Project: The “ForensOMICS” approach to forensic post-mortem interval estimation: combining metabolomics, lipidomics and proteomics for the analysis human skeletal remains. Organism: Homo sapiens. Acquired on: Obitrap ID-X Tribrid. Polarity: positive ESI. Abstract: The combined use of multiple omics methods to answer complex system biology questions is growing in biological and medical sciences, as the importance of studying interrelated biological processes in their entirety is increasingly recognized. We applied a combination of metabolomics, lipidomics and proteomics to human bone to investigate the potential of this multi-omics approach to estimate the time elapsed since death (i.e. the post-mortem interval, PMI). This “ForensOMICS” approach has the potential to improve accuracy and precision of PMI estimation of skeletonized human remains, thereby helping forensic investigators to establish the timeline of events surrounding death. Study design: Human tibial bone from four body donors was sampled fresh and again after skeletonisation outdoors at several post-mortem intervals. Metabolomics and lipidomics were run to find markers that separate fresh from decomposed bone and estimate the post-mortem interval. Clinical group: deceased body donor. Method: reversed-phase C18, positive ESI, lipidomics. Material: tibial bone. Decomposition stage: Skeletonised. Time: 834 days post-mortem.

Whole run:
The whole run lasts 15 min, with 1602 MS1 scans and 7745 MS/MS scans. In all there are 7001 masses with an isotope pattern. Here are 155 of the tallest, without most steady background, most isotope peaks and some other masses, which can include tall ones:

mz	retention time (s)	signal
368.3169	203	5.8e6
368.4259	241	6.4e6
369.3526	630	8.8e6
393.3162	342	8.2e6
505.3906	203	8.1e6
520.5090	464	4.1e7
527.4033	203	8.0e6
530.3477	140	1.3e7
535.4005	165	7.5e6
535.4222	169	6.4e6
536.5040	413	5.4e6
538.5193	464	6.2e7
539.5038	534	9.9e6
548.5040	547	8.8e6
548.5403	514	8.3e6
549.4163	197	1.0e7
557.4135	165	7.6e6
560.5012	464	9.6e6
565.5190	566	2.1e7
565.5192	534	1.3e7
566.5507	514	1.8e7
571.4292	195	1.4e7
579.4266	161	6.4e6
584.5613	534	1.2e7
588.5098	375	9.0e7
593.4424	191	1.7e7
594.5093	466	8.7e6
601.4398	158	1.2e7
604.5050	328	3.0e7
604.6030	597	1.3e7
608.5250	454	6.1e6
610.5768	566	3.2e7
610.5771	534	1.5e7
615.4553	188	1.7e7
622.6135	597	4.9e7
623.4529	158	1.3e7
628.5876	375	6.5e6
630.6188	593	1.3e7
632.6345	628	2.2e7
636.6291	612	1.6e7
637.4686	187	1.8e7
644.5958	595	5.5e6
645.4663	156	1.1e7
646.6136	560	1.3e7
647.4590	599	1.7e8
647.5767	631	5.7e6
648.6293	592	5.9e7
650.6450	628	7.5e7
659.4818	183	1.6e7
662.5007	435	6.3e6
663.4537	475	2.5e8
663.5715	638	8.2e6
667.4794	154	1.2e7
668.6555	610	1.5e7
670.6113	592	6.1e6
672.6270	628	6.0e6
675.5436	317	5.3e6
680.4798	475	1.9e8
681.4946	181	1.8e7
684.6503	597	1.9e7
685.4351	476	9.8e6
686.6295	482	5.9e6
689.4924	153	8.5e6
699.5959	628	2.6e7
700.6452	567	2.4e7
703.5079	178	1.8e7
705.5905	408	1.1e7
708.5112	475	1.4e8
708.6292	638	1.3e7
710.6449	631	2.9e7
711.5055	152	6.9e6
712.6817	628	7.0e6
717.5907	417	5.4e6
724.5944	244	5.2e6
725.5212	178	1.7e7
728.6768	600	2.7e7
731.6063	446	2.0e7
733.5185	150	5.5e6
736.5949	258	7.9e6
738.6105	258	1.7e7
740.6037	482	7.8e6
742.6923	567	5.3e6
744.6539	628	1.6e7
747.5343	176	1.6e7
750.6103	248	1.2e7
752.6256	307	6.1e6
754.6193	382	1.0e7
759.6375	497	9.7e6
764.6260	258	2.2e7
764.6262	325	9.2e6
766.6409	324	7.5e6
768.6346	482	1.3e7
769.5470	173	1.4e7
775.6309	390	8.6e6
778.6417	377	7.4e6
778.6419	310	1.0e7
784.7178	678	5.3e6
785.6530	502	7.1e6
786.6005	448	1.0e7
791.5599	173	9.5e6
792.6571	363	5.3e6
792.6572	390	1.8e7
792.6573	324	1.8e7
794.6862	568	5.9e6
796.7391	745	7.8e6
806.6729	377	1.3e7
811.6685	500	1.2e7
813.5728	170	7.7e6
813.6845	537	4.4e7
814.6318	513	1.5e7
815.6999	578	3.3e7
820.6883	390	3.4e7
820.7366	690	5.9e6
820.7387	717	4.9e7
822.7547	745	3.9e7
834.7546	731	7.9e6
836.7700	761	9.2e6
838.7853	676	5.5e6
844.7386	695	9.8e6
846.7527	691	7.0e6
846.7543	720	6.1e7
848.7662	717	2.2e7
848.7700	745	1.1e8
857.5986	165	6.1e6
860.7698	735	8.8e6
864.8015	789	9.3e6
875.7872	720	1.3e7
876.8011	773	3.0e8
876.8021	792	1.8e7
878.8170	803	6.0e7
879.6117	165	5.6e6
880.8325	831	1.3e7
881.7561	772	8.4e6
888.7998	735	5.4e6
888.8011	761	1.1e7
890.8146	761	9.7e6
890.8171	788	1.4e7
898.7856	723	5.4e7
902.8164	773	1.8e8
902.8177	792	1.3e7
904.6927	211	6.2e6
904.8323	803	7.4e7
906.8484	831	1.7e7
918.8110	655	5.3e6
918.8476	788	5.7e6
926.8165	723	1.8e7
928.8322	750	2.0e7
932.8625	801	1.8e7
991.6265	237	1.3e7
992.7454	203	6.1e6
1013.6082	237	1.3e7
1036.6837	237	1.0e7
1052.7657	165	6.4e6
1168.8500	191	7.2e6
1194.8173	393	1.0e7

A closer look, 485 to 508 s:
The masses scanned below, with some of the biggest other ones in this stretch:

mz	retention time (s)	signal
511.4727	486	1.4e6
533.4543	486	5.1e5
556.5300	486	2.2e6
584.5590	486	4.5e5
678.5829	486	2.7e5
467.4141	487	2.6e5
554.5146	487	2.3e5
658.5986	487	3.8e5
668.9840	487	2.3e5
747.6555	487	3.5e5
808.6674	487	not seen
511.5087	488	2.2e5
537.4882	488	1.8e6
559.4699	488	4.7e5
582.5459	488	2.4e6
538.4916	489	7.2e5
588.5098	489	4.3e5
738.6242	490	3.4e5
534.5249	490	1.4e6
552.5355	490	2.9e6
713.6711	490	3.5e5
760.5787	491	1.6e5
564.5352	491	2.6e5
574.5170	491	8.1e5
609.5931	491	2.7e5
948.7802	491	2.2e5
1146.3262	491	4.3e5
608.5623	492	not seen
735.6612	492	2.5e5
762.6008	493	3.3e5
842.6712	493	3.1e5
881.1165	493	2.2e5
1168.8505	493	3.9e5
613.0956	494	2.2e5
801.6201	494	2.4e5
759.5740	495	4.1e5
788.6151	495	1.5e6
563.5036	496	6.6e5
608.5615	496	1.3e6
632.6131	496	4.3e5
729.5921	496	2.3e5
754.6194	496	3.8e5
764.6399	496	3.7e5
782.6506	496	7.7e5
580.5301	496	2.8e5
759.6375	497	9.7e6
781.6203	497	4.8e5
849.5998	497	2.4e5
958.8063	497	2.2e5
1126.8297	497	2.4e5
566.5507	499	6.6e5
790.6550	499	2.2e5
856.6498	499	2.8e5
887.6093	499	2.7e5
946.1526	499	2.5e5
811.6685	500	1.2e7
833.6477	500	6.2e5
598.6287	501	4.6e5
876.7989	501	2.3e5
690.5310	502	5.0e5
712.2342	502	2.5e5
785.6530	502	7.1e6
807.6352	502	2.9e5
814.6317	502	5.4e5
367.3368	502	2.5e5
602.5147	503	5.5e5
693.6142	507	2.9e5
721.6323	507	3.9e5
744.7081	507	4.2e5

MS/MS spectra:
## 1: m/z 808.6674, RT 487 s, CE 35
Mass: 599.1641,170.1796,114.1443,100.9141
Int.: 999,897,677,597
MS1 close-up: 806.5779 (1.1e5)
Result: Best ion formula, uncertain: C48H90NO8+. A better scan would help confirm this. Much of the strong signal is not assigned to this ion.

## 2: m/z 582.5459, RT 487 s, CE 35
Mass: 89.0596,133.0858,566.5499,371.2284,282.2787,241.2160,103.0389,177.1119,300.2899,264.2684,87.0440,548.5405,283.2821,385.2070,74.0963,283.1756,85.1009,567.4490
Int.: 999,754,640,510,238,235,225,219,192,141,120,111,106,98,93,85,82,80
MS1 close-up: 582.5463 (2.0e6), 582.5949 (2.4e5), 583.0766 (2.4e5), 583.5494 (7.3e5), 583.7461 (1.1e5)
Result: Best ion formula, uncertain: C36H72NO4+. (p = 0.57).
Annotated peaks:
  74.0963 C4H12N+
  85.1009 C6H13+
  87.0440 C4H7O2+
  103.0389 C4H7O3+
  241.2160 C15H29O2+
  264.2684 C18H34N+
  282.2787 C18H36NO+
  300.2899 C18H38NO2+

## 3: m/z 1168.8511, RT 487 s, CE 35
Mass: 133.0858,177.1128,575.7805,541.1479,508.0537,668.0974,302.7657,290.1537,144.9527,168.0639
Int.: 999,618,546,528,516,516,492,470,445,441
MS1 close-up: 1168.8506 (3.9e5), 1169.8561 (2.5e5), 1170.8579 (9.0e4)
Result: Best ion formula, uncertain: C58H122NO21+.

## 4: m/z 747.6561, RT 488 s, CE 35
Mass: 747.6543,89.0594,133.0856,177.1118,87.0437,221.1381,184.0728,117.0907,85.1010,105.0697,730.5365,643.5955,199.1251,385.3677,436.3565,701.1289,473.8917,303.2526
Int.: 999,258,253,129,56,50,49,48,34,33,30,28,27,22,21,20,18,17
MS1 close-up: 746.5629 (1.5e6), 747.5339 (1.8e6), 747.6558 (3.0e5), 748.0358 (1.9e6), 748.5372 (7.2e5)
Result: Small ions: 117.0907 C6H13O2+, 105.0697 C8H9+, 89.0594 C4H9O2+, 87.0437 C4H7O2+, 85.1010 C6H13+. Commonly read as 89.0594 (polyethylene glycol unit), though other structures fit. The spectrum may be mixed.

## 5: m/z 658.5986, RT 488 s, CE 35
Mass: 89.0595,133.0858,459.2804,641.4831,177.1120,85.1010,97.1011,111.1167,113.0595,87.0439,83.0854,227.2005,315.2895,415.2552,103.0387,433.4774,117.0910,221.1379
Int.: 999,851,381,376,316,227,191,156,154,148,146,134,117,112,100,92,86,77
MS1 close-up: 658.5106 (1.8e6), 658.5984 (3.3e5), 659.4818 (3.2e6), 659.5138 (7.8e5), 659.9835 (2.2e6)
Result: Best ion formula, uncertain: C39H80NO6+. This ion alone may not settle the call. (p = 0.69) The spectrum may be mixed.
Annotated peaks:
  83.0854 C6H11+
  85.1010 C6H13+
  87.0439 C4H7O2+
  97.1011 C7H13+
  103.0387 C4H7O3+
  111.1167 C8H15+
  113.0595 C6H9O2+
  117.0910 C6H13O2+
  227.2005 C14H27O2+
  315.2895 C19H39O3+
  433.4774 C31H61+

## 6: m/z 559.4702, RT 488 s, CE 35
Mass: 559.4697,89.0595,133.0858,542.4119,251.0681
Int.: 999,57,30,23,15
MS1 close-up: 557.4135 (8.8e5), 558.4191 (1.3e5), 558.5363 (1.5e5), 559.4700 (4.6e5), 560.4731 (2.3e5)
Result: Best ion formula, uncertain: C34H64NaO4+. (p = 0.59)

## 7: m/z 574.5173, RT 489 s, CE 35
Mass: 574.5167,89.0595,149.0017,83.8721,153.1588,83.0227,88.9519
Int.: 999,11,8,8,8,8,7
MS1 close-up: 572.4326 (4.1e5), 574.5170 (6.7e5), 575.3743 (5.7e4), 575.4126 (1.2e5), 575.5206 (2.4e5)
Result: Ion formula C35H69NNaO3+; adduct and structure open. This ion alone may not settle the call.

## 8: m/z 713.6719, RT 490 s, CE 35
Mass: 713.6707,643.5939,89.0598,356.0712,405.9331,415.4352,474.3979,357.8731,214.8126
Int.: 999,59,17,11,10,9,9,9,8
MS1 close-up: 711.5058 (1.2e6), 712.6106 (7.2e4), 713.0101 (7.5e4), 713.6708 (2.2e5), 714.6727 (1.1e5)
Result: Tentative formulas, best first: C50H85N2+ 0.17. Small ions: 89.0598 C4H9O2+. Commonly read as 89.0598 (polyethylene glycol unit), though other structures fit.

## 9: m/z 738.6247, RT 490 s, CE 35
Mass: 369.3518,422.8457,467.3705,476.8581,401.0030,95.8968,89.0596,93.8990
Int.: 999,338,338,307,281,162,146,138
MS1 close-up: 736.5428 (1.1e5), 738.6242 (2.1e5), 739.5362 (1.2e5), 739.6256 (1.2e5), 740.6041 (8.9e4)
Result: Best ion formula, uncertain: C44H84NO7+.
Annotated peaks:
  369.3518 C27H45+
  467.3705 C28H51O5+

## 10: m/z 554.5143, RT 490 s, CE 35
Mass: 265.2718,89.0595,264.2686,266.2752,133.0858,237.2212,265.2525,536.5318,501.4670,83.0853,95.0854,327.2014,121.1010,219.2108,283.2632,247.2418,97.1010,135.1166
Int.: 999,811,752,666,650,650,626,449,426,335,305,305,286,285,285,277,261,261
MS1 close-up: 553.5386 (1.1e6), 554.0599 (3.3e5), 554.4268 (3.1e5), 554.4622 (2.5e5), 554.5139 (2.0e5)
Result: Comes out with scan 6, and the two masses fit one molecule, C34H64O4, as [M+Na]+ there and [M+NH4]+ here. So this ion is probably C34H68NO4+.
Annotated peaks:
  83.0853 C6H11+
  95.0854 C7H11+
  97.1010 C7H13+
  121.1010 C9H13+
  135.1166 C10H15+
  219.2108 C16H27+
  237.2212 C16H29O+
  247.2418 C18H31+
  264.2686 C18H34N+
  265.2525 C18H33O+
  283.2632 C18H35O2+
  501.4670 C34H61O2+ (loss of 2 H2O + NH3)

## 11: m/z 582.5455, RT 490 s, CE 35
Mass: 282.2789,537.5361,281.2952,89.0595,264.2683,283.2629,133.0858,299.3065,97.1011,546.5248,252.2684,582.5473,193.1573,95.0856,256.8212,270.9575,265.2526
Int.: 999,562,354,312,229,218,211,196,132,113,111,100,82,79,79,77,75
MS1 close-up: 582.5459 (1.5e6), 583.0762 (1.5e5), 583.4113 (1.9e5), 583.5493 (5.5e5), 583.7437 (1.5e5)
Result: Best ion formula, uncertain: C36H72NO4+. (p = 0.50).
Annotated peaks:
  95.0856 C7H11+
  97.1011 C7H13+
  252.2684 C17H34N+
  264.2683 C18H34N+
  265.2526 C18H33O+
  282.2789 C18H36NO+
  283.2629 C18H35O2+
  546.5248 C36H68NO2+ (loss of 2 H2O)
  582.5473 C36H72NO4+ (precursor)

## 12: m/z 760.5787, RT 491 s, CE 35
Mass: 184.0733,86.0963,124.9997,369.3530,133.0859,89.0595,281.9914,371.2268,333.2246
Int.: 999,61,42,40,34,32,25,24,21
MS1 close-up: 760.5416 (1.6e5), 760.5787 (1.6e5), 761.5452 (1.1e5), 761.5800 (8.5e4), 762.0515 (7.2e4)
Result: Best ion formula, uncertain: C42H81NO8P+.

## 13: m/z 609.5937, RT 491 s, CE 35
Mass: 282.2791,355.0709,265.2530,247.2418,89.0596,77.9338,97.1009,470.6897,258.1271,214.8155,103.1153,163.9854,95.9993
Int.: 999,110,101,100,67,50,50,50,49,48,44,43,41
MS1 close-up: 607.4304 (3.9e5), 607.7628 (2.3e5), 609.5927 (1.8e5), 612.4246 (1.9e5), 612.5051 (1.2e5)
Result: Tentative formulas, best first: C38H77N2O3+ 0.68. Top candidate: [M+H]+ of C38H76N2O3. Under C38H77N2O3+: assigned product ions: 282.2791 C18H36NO+, 265.2530 C18H33O+, 247.2418 C18H31+, 97.1009 C7H13+.

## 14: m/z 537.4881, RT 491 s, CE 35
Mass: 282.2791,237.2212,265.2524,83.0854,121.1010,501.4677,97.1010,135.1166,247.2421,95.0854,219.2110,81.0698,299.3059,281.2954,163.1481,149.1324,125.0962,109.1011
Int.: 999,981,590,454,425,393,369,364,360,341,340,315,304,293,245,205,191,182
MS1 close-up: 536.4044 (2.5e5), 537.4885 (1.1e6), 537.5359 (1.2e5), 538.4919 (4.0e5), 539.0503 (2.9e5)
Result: Appears at about the same time as scan 6, and together they fit one molecule, C34H64O4, as [M+Na]+ there and [M+H]+ here. So this ion is probably C34H65O4+.
Annotated peaks:
  81.0698 C6H9+
  83.0854 C6H11+
  95.0854 C7H11+
  97.1010 C7H13+
  109.1011 C8H13+
  121.1010 C9H13+
  125.0962 C8H13O+
  135.1166 C10H15+
  149.1324 C11H17+
  163.1481 C12H19+
  219.2110 C16H27+
  237.2212 C16H29O+
  247.2421 C18H31+
  265.2524 C18H33O+
  501.4677 C34H61O2+ (loss of 2 H2O)

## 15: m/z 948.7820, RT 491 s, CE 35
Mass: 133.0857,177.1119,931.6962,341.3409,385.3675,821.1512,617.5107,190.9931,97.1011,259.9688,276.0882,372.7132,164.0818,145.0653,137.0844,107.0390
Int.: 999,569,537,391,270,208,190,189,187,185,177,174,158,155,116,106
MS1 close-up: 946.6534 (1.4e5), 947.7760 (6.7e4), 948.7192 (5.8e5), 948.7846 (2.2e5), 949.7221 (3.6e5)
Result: Best ion formula, uncertain: C57H104NO9+. The spectrum may be mixed.

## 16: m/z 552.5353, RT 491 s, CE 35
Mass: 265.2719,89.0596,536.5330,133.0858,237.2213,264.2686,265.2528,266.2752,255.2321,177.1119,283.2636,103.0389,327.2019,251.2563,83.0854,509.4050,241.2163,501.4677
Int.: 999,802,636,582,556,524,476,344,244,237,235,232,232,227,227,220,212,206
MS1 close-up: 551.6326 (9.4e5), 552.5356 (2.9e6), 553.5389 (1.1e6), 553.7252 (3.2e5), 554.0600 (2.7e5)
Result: Ion formula C35H70NO3+; adduct and structure open. (p = 0.98). Likely class: Sphingolipids. A better scan would help confirm this.
Annotated peaks:
  83.0854 C6H11+
  103.0389 C4H7O3+
  237.2213 C16H29O+
  241.2163 C15H29O2+
  255.2321 C16H31O2+
  264.2686 C18H34N+
  265.2528 C18H33O+
  283.2636 C18H35O2+

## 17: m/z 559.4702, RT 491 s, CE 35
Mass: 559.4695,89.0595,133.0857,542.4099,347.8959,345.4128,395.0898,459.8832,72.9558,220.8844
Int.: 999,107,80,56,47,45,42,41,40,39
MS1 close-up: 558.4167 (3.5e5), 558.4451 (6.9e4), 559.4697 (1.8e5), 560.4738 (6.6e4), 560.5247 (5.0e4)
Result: Ion formula C34H64NaO4+; adduct and structure open. This ion alone may not settle the call.

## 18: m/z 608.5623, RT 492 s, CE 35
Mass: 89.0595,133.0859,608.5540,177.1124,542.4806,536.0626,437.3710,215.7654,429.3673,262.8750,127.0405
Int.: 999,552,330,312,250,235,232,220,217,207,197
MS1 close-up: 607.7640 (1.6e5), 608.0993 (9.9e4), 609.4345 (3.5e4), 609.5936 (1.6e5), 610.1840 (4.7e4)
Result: Best ion formula, uncertain: C38H74NO4+. A better scan would help confirm this. (p = 0.84)

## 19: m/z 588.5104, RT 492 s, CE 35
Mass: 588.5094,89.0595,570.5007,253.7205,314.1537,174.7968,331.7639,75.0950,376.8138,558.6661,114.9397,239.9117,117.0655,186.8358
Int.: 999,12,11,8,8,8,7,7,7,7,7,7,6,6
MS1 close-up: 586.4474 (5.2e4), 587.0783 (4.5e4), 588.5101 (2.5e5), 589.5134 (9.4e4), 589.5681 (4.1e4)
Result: Likely inorganic or metal-containing ion. (p = 0.65)

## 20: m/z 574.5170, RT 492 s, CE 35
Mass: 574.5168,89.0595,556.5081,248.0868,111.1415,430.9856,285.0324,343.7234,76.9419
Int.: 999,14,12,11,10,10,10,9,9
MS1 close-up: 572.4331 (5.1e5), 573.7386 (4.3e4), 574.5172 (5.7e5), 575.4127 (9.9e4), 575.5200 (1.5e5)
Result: Elutes with scan 16, and together they fit one molecule, C35H69NO3, as [M+H]+ there and [M+Na]+ here. That would make the ion C35H69NNaO3+.

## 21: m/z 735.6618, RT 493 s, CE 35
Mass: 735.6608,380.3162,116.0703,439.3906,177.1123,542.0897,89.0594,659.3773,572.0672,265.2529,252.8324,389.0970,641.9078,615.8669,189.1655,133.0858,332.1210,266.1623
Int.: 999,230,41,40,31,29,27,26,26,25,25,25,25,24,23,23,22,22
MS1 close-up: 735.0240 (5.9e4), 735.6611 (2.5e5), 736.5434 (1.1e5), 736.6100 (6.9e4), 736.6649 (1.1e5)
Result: Tentative formulas, best first: C45H87N2O5+ 0.27. Small ions: 116.0703 C5H10NO2+, 89.0594 C4H9O2+.

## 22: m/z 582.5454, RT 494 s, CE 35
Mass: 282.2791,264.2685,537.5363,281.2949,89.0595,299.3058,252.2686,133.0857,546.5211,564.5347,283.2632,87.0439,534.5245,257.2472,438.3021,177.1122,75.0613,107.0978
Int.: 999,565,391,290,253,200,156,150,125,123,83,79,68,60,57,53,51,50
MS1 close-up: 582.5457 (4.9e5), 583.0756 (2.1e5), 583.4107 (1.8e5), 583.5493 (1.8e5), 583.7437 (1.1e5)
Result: Best ion formula, uncertain: C36H72NO4+. (p = 0.50).
Annotated peaks:
  87.0439 C4H7O2+
  252.2686 C17H34N+
  257.2472 C16H33O2+
  264.2685 C18H34N+
  282.2791 C18H36NO+
  283.2632 C18H35O2+
  534.5245 C35H68NO2+ (loss of CH4O2)
  564.5347 C36H70NO3+ (loss of H2O)

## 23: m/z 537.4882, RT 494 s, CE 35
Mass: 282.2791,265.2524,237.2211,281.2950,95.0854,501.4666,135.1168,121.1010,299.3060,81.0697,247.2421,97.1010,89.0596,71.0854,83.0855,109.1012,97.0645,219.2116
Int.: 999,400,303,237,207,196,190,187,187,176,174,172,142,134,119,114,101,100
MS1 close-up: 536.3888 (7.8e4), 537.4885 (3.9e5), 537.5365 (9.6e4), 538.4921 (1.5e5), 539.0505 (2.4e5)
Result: Comes out with scan 6, and together they fit one molecule, C34H64O4, as [M+Na]+ there and [M+H]+ here. The ion is then C34H65O4+.
Annotated peaks:
  71.0854 C5H11+
  81.0697 C6H9+
  83.0855 C6H11+
  95.0854 C7H11+
  97.0645 C6H9O+
  97.1010 C7H13+
  109.1012 C8H13+
  121.1010 C9H13+
  135.1168 C10H15+
  237.2211 C16H29O+
  247.2421 C18H31+
  265.2524 C18H33O+
  501.4666 C34H61O2+ (loss of 2 H2O)

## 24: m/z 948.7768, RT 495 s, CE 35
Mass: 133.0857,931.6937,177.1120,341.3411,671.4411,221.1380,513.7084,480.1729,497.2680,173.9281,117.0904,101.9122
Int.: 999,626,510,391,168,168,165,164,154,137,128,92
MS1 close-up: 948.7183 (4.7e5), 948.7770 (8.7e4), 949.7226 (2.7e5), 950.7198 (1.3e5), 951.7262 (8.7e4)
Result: Best ion formula, uncertain: C57H104NO9+. The spectrum may be mixed.

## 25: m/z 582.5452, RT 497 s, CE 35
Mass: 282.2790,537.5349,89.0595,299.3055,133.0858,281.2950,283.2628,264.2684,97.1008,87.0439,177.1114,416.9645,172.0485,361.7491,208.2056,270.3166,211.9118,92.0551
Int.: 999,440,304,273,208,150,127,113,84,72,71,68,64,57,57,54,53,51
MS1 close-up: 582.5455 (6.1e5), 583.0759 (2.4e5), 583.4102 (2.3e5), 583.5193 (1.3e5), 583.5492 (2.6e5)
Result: Best ion formula, uncertain: C36H72NO4+. (p = 0.50).
Annotated peaks:
  87.0439 C4H7O2+
  97.1008 C7H13+
  208.2056 C14H26N+
  264.2684 C18H34N+
  282.2790 C18H36NO+
  283.2628 C18H35O2+

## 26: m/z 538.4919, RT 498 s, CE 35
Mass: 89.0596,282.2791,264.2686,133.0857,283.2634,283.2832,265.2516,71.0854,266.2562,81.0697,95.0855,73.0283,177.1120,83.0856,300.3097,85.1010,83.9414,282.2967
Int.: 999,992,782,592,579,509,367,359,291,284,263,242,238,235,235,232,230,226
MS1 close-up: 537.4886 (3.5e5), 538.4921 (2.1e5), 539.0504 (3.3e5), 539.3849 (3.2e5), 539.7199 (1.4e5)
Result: Ion formula C34H65O4+; adduct and structure open. (p = 0.91) Likely class: Fatty Acyls. What was isolated is the M+1 isotope of that ion. The spectrum may be mixed.

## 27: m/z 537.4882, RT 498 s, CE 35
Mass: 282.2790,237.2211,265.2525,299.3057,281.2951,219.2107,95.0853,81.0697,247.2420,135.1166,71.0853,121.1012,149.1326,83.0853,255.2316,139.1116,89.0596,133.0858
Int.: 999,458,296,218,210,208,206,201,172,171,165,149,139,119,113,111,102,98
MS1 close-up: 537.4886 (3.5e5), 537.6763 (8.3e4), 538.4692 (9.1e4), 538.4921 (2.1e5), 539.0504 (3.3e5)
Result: Elutes with scan 6, and together they fit one molecule, C34H64O4, as [M+Na]+ there and [M+H]+ here. So this ion is probably C34H65O4+.
Annotated peaks:
  71.0853 C5H11+
  81.0697 C6H9+
  83.0853 C6H11+
  95.0853 C7H11+
  121.1012 C9H13+
  135.1166 C10H15+
  139.1116 C9H15O+
  149.1326 C11H17+
  219.2107 C16H27+
  237.2211 C16H29O+
  247.2420 C18H31+
  255.2316 C16H31O2+
  265.2525 C18H33O+

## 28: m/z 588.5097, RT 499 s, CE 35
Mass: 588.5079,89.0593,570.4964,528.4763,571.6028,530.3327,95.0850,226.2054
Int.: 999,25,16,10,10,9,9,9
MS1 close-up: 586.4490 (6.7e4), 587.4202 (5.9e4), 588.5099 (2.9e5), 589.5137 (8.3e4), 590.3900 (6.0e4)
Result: Best ion formula, uncertain: C36H66N3O3+. (p = 0.68).
Structure candidates, most likely first:
  CC1NC(CCCCCCCCCCC2=CC(CCCCCCC3CCC(O)C(C)N3)C3CCC(=O)N3C2)CCC1O as [M+H]+ (in silico): 0.11
  CCC1(C)CC(N2C(=O)N(C3CC(C)(C)CC(C)(CC)C3)C(O)N(C3CC(C)(C)CC(C)(CC)C3)C2=O)CC(C)(C)C1 as [M+H]+: 0.07
  CCCCCCCCCCCCCC=CC(O)C(CO)NC(=O)NCCCCCCCCCCCC[n+]1ccccc1 as [M]+: 0.06
  none of these: 0.76
Annotated peaks:
  95.0850 C7H11+
  528.4763 C35H62NO2+ (loss of CH4N2O)
  570.4964 C36H64N3O2+ (loss of H2O)
  588.5079 C36H66N3O3+ (precursor)

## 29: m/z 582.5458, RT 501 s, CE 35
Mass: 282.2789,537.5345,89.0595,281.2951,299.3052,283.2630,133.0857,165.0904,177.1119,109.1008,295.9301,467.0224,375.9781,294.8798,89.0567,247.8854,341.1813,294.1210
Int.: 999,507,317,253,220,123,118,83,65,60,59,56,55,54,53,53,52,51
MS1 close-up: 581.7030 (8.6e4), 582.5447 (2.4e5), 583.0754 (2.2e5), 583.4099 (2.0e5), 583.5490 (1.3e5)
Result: Best ion formula, uncertain: C36H72NO4+. (p = 0.50) The spectrum may be mixed.
Annotated peaks:
  109.1008 C8H13+
  165.0904 C10H13O2+
  282.2789 C18H36NO+
  283.2630 C18H35O2+

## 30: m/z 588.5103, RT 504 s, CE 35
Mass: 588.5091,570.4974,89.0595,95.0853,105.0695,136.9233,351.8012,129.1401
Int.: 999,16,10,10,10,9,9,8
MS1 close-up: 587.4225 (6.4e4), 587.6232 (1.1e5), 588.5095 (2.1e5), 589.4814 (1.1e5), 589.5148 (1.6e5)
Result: Best ion formula, uncertain: C36H66N3O3+. (p = 0.59).
Structure candidates for C36H65N3O3 [M+H]+, most likely first:
  CC(=O)OC1CCC2(C)C3CCC4(C)C(CCC4C(C)CCCC(C)C)C3=CC(NCCCCNCCCN)C2(O)C1: 0.39
  CC(=O)OC1CCC2(C)C3CCC4(C)C(CCC4C(C)CCCC(C)C)C3=CC(NCCCNCCCCN)C2(O)C1: 0.10
  CC(=O)OC1CCC2(C)C3CCC4(C)C(CCC4C(C)CCCC(C)C)C3=CC(N(CCCN)CCCCN)C2(O)C1: 0.05
  none of these: 0.46
Annotated peaks:
  95.0853 C7H11+
  105.0695 C8H9+
  570.4974 C36H64N3O2+ (loss of H2O)
  588.5091 C36H66N3O3+ (precursor)

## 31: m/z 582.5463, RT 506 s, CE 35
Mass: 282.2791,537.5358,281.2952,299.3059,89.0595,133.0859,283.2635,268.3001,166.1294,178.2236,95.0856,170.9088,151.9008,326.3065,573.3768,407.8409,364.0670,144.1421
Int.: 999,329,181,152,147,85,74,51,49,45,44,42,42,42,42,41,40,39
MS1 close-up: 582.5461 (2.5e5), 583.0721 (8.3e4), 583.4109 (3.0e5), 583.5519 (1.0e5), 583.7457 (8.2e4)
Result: Best ion formula, uncertain: C36H72NO4+. (p = 0.50).
Annotated peaks:
  95.0856 C7H11+
  268.3001 C18H38N+
  282.2791 C18H36NO+
  283.2635 C18H35O2+

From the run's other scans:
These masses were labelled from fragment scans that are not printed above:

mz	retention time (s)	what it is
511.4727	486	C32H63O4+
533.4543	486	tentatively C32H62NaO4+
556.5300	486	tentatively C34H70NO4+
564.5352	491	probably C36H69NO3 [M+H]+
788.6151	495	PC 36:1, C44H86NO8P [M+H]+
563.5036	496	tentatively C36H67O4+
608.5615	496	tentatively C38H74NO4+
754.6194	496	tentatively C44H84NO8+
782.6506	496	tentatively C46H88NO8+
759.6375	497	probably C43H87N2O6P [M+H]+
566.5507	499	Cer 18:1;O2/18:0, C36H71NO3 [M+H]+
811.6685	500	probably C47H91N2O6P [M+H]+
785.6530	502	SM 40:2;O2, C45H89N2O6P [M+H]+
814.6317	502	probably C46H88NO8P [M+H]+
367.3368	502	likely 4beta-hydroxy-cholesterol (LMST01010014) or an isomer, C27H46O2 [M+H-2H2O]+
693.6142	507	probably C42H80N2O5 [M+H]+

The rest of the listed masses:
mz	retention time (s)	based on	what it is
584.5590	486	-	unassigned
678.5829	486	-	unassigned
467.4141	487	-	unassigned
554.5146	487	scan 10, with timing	probably [M+NH4]+ of the molecule that gives 537.4882 (C34H64O4)
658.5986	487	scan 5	tentatively C39H80NO6+ (the spectrum may be mixed)
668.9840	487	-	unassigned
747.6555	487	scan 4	unassigned
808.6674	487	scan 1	tentatively C48H90NO8+ (the spectrum may be mixed) (not in the survey scan, so doubtful)
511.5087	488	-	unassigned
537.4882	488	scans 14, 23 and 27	C34H65O4+, which with 559.4699 and 554.5146 fits [M+H]+ of C34H64O4
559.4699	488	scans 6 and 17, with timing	probably [M+Na]+ of the molecule that gives 537.4882 (C34H64O4)
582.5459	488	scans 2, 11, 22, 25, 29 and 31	tentatively C36H72NO4+
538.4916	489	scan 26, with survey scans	probably an isotope peak of 537.4882
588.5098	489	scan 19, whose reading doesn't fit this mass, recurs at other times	unassigned (perhaps background, or a peak's tail)
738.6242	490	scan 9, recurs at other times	tentatively C44H84NO7+ (perhaps background, or a peak's tail)
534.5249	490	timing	probably [M+H-H2O]+ of the molecule that gives 552.5355 (C35H69NO3)
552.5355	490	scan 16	probably C35H70NO3+, which with 574.5170 and 534.5249 fits [M+H]+ of C35H69NO3
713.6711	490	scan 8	unassigned
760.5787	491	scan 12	perhaps an isotope peak of C42H81NO8P+
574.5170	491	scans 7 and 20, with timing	probably [M+Na]+ of the molecule that gives 552.5355 (C35H69NO3)
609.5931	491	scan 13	unassigned
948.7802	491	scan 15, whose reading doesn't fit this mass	unassigned
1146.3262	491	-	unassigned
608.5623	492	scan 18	tentatively C38H74NO4+ (not in the survey scan, so doubtful)
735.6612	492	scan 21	unassigned
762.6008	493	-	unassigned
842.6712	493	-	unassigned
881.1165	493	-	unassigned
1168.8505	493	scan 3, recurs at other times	tentatively C58H122NO21+ (perhaps background, or a peak's tail)
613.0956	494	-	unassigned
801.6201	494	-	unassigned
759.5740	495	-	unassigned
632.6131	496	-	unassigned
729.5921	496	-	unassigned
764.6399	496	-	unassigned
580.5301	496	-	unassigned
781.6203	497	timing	probably [M+Na]+ of the molecule that gives 759.6375 (C43H87N2O6P)
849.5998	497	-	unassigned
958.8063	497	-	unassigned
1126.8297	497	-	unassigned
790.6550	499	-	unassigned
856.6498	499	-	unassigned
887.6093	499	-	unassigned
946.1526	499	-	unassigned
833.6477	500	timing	probably [M+Na]+ of the molecule that gives 811.6685 (C47H91N2O6P)
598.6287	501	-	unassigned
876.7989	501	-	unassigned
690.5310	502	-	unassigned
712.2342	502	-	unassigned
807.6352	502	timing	probably [M+Na]+ of the molecule that gives 785.6530 (SM 40:2;O2)
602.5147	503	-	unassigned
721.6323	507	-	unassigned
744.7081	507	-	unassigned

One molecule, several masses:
- At 488 s, 3 masses probably come from one molecule, C34H64O4: 537.4882 [M+H]+, 559.4699 [M+Na]+ and 554.5146 [M+NH4]+.
- At 490 s, 3 masses probably come from one molecule, C35H69NO3: 552.5355 [M+H]+, 574.5170 [M+Na]+ and 534.5249 [M+H-H2O]+.
- At 497 s, 2 masses probably come from one molecule, C43H87N2O6P: 759.6375 [M+H]+ and 781.6203 [M+Na]+.
- At 500 s, 2 masses probably come from one molecule, C47H91N2O6P: 811.6685 [M+H]+ and 833.6477 [M+Na]+.
- At 502 s, 2 masses probably come from one molecule, SM 40:2;O2 (C45H89N2O6P): 785.6530 [M+H]+ and 807.6352 [M+Na]+.